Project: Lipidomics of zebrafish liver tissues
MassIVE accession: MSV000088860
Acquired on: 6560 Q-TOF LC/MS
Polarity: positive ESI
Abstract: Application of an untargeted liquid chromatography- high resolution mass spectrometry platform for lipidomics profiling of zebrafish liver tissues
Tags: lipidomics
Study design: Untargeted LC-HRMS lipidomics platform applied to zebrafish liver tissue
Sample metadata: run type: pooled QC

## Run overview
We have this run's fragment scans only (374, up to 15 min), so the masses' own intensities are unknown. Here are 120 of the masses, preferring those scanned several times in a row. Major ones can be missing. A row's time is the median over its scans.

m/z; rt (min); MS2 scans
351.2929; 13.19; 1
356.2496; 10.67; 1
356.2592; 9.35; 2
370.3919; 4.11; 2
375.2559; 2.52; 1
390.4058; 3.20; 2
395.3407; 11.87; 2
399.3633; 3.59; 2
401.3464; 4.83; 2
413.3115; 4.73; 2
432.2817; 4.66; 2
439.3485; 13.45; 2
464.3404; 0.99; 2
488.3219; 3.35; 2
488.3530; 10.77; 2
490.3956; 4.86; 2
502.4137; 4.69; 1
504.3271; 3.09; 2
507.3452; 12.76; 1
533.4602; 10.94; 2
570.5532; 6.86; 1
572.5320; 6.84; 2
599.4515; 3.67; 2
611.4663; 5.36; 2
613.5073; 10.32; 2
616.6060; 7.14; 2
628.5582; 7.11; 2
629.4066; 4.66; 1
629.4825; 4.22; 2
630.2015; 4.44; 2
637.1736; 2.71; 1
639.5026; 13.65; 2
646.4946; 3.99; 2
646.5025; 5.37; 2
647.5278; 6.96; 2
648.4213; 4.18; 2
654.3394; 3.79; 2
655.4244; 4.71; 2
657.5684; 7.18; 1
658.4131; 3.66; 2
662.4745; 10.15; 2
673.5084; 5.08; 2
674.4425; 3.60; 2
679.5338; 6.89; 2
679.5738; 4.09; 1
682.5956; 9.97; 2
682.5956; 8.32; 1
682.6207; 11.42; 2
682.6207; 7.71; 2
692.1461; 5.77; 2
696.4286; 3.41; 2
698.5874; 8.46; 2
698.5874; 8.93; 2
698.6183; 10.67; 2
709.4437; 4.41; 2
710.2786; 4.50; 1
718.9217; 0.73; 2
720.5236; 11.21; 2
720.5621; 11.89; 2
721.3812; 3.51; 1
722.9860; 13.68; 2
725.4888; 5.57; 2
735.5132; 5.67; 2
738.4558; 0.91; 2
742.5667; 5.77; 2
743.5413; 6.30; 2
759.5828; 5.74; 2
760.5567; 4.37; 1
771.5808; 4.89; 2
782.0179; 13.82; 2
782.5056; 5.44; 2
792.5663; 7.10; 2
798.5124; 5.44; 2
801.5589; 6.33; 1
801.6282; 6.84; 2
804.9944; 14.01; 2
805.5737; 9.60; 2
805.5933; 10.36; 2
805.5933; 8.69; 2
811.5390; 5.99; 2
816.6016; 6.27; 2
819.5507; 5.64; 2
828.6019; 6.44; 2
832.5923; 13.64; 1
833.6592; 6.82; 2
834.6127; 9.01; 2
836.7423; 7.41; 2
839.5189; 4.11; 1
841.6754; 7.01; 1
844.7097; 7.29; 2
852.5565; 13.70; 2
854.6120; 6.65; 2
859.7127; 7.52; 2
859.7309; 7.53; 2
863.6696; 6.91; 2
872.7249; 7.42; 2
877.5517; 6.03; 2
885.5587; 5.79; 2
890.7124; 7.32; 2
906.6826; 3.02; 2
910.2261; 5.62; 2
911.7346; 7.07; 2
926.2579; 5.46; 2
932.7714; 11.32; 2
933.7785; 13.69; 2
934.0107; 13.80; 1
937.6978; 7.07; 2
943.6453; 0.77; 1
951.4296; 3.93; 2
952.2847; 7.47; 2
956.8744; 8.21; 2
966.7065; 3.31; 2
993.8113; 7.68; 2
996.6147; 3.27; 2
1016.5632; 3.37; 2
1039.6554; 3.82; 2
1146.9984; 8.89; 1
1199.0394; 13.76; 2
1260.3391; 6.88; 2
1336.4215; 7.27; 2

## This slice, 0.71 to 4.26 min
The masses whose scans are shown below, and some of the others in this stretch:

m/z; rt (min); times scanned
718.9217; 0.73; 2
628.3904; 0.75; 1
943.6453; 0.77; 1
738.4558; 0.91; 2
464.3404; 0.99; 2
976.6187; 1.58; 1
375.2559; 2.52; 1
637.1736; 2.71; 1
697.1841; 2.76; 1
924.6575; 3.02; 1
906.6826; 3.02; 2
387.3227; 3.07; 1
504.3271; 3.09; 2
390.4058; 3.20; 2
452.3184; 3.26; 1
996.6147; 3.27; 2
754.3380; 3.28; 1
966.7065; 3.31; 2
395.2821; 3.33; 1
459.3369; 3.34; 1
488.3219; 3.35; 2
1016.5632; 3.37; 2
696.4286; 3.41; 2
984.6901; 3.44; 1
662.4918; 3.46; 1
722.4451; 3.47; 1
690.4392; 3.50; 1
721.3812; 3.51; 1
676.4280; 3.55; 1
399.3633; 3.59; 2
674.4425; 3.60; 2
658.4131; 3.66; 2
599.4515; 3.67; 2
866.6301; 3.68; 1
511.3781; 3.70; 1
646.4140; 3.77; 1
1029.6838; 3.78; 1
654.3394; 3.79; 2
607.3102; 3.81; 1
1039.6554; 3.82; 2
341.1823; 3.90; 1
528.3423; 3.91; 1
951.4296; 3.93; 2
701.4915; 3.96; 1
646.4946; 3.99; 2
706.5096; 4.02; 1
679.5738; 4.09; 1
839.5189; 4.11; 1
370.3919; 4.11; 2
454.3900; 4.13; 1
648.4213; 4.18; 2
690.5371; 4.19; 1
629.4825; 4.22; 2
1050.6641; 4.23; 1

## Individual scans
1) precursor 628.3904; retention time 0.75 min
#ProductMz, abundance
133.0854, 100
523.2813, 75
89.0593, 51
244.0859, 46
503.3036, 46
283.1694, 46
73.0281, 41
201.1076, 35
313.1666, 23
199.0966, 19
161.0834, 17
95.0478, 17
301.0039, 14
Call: Small ions: 89.0593 C4H9O2+, 73.0281 C3H5O2+. No formula scored well. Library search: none.

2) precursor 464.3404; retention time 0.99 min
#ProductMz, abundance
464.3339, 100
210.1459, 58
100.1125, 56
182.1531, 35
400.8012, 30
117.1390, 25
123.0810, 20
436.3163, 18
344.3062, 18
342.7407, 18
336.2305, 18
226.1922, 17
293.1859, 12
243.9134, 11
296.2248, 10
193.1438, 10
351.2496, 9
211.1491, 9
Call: Small ions: 123.0810 C8H11O+, 117.1390 C6H17N2+, 100.1125 C6H14N+. No formula scored well. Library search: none.

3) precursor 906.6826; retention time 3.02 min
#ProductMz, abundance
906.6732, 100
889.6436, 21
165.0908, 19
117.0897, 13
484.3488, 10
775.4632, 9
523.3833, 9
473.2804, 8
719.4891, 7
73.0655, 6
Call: Tentative composition C45H96NO16+. This scan alone may not settle the call.
Fragment ions: 73.0655 = C4H9O+ | 165.0908 = C10H13O2+ | 484.3488 = C23H50NO9+ | 889.6436 = C45H93O16+ (loss of NH3) | 906.6732 = C45H96NO16+ (precursor)

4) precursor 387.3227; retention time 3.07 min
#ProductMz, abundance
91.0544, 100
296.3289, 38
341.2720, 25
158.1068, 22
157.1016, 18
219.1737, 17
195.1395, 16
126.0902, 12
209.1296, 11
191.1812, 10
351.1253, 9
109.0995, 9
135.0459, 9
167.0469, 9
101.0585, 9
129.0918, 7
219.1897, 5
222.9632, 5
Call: Small ions: 157.1016 C12H13+, 129.0918 C7H13O2+, 91.0544 C7H7+. Formula candidates: C21H43N2O4+, score 0.11. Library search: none.

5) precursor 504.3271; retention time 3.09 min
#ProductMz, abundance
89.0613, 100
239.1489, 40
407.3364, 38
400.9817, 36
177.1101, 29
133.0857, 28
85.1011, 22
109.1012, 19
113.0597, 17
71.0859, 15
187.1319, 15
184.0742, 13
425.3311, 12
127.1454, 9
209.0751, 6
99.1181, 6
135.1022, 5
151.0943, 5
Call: Ion formula C22H50NO9S+; adduct and structure open. Class: Organic sulfuric acids and derivatives.
Fragment ions: 71.0859 = C5H11+ | 85.1011 = C6H13+ | 109.1012 = C8H13+ | 113.0597 = C6H9O2+ | 133.0857 = C6H13O3+ | 135.1022 = C6H15O3+ | 187.1319 = C10H19O3+ | 239.1489 = C10H23O6+ | 407.3364 = C22H47O6+ (loss of H3NO3S)

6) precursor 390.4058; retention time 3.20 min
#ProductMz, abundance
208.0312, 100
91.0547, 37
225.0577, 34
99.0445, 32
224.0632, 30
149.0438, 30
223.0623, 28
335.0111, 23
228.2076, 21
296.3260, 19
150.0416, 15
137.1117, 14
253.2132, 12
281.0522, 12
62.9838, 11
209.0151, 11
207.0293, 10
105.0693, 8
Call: Small ions: 105.0693 C8H9+, 99.0445 C5H7O2+, 91.0547 C7H7+. No formula scored well. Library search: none.

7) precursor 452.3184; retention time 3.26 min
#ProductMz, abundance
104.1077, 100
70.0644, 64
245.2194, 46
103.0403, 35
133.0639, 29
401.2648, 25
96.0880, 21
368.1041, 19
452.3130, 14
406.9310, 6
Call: Probably LPC O-14:1, C22H46NO6P, as [M+H]+.
Fragment ions: 70.0644 = C4H8N+ | 104.1077 = C5H14NO+ | 133.0639 = C9H9O+ | 452.3130 = C22H47NO6P+ (precursor)

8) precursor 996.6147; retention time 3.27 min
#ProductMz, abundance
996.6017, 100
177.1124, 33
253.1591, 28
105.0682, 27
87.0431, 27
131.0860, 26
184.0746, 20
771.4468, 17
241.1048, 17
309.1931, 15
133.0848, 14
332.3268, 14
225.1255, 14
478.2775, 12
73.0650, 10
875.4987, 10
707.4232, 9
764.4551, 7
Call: Small ions: 131.0860 C10H11+, 87.0431 C4H7O2+, 73.0650 C4H9O+. No formula scored well. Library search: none.

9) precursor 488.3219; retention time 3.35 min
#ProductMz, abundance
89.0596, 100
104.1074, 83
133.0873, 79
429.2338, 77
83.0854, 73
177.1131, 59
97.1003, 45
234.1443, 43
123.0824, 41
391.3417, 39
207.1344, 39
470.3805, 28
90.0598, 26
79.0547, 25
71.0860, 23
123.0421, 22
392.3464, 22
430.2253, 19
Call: Small ions: 104.1074 C5H14NO+, 97.1003 C7H13+, 89.0596 C4H9O2+, 83.0854 C6H11+, 79.0547 C6H7+, 71.0860 C5H11+. No formula scored well. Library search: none.

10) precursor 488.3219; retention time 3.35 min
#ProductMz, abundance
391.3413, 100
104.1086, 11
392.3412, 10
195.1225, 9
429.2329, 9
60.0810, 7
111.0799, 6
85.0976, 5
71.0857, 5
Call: Small ions: 71.0857 C5H11+, 60.0810 C3H10N+. No formula scored well. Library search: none.

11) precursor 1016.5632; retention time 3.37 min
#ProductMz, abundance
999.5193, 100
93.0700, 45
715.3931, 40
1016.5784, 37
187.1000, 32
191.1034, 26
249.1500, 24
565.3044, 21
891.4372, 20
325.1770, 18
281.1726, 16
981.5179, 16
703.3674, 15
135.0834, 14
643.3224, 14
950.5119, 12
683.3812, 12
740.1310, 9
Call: Losses from the precursor: H2O + NH3 to 981.5179. Small ions: 93.0700 C7H9+. No formula scored well. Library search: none.

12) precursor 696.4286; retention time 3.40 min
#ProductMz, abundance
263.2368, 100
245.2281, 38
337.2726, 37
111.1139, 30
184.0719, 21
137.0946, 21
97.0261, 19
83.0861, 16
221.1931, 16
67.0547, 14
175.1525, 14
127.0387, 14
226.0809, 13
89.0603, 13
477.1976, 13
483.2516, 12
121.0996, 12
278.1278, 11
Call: Small ions: 89.0603 C4H9O2+, 83.0861 C6H11+, 67.0547 C5H7+. No formula scored well. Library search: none.

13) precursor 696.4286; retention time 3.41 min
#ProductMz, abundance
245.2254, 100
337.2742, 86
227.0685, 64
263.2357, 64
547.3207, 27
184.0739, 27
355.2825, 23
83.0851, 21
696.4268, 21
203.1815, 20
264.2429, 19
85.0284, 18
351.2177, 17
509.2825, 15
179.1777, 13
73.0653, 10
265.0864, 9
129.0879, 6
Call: Small ions: 85.0284 C4H5O2+, 83.0851 C6H11+, 73.0653 C4H9O+. No formula scored well. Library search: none.

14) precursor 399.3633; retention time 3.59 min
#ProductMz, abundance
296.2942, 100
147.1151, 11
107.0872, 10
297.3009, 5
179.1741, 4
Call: [M+H]+ of C23H46N2O3; probably pendecamaine, CCCCCCCCCCCCCCCC(=O)NCCC[N+](C)(C)CC(=O)[O-] or a near isomer.
Fragment ions: 296.2942 = C19H38NO+ (loss of C4H9NO2)

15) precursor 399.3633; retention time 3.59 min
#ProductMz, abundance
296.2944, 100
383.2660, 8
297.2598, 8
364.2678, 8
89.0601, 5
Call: Tentatively pendecamaine, CCCCCCCCCCCCCCCC(=O)NCCC[N+](C)(C)CC(=O)[O-] or a related isomer (C23H46N2O3, [M+H]+).
Fragment ions: 296.2944 = C19H38NO+ (loss of C4H9NO2)

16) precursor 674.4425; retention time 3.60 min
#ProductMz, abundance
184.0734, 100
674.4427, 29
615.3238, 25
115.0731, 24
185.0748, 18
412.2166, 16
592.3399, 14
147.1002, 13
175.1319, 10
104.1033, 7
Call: Tentative composition C35H65NO9P+.

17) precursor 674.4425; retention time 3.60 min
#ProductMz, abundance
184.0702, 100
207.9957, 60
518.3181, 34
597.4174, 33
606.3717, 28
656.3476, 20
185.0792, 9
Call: Tentative composition C35H65NO9P+. This scan alone may not settle the call.

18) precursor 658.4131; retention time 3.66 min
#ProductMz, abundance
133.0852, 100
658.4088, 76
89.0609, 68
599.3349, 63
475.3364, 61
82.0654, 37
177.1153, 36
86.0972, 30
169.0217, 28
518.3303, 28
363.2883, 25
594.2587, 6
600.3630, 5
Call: Tentatively the lipid PC 24:1;O (C32H62NO9P, [M+Na]+). This ion alone may not settle the call.
Fragment ions: 82.0654 = C5H8N+ | 86.0972 = C5H12N+ | 177.1153 = C11H15NO+• | 475.3364 = C27H48NaO5+ (loss of C5H14NO4P) | 599.3349 = C29H53NaO9P+ (loss of C3H9N) | 658.4088 = C32H62NNaO9P+ (precursor)

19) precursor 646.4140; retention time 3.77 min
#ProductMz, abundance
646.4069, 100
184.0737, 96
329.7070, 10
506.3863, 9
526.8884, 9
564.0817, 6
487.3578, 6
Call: Tentative composition C33H61NO9P+. Class: Glycerophospholipids.
Fragment ions: 184.0737 = C5H15NO4P+ | 506.3863 = C30H52NO5+ (loss of C3H9O4P) | 646.4069 = C33H61NO9P+ (precursor)

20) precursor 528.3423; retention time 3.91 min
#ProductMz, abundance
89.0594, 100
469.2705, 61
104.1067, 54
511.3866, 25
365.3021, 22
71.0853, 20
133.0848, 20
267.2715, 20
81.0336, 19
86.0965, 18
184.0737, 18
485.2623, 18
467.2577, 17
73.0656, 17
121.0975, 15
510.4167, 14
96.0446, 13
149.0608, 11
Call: Small ions: 104.1067 C5H14NO+, 96.0446 C5H6NO+, 89.0594 C4H9O2+, 86.0965 C5H12N+, 73.0656 C4H9O+, 71.0853 C5H11+. No formula scored well. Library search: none.

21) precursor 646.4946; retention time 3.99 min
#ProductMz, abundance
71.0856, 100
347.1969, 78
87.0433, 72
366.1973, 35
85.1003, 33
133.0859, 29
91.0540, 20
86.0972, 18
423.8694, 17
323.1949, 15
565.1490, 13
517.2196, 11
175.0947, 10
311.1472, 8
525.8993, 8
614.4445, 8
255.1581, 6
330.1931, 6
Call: Small ions: 91.0540 C7H7+, 87.0433 C4H7O2+, 86.0972 C5H12N+, 85.1003 C6H13+, 71.0856 C5H11+. No formula scored well. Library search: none.

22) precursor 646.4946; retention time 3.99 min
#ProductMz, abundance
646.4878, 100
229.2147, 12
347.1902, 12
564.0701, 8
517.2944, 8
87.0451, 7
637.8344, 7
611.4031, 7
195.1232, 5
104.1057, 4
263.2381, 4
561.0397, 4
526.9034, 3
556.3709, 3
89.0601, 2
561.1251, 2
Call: Small ions: 89.0601 C4H9O2+, 87.0451 C4H7O2+. No formula scored well. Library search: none.

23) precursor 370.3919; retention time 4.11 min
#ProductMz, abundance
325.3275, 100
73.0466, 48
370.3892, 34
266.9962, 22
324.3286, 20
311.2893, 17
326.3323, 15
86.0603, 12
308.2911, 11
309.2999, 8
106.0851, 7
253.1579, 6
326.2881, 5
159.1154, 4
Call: Tentative composition C23H49N2O+. What was isolated is the M+1 isotope of that ion.

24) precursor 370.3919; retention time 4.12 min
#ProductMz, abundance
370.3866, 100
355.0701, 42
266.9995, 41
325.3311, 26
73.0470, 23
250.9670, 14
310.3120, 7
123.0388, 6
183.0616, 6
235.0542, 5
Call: Reads as siloxane background ion.

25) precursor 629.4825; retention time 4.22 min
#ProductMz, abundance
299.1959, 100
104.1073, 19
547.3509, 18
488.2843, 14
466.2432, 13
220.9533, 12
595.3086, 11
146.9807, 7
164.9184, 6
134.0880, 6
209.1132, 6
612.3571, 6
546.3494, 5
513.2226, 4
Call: Tentative composition C39H65O6+. Some main peaks are unassigned, so the spectrum may be mixed.

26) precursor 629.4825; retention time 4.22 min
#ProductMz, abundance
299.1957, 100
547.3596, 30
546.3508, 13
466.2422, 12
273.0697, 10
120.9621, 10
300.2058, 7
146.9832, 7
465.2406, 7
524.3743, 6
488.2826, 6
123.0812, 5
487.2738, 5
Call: Tentative composition C39H65O6+. Some main peaks are unassigned, so the spectrum may be mixed.

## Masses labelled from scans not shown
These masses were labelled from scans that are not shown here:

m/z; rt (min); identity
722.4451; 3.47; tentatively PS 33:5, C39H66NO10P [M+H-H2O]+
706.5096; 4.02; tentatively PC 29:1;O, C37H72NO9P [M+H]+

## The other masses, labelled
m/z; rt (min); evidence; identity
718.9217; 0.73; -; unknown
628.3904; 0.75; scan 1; unknown
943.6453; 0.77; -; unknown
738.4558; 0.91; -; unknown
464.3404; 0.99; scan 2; unknown
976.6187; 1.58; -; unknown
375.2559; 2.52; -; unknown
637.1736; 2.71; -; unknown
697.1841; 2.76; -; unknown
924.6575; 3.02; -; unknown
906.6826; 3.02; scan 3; tentatively C45H96NO16+
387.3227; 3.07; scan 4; unknown
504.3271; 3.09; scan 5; C22H50NO9S+
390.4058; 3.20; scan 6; unknown
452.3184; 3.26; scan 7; likely LPC O-14:1, C22H46NO6P [M+H]+
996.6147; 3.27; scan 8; unknown
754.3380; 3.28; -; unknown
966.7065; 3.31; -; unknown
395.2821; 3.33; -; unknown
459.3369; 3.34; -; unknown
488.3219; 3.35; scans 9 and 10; unknown
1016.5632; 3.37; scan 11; unknown
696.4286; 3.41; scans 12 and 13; unknown
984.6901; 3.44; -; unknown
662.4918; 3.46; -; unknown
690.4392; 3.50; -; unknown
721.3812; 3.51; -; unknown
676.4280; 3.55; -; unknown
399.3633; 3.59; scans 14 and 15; likely pendecamaine or an isomer, C23H46N2O3 [M+H]+, usually a lab contaminant
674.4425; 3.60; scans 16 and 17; tentatively C35H65NO9P+
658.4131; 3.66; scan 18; tentatively PC 24:1;O, C32H62NO9P [M+Na]+
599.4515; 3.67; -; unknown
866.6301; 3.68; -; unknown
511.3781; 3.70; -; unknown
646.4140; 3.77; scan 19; tentatively C33H61NO9P+
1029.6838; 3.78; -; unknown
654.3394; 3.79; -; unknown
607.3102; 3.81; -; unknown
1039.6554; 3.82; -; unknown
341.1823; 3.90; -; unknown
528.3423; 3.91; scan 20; unknown
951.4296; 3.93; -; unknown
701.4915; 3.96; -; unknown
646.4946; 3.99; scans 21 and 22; unknown
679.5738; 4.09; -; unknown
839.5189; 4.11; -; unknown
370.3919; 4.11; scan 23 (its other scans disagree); perhaps an isotope peak of C23H49N2O+
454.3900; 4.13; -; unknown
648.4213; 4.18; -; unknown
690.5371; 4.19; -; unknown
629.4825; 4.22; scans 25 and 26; tentatively C39H65O6+ (the spectrum may be mixed)
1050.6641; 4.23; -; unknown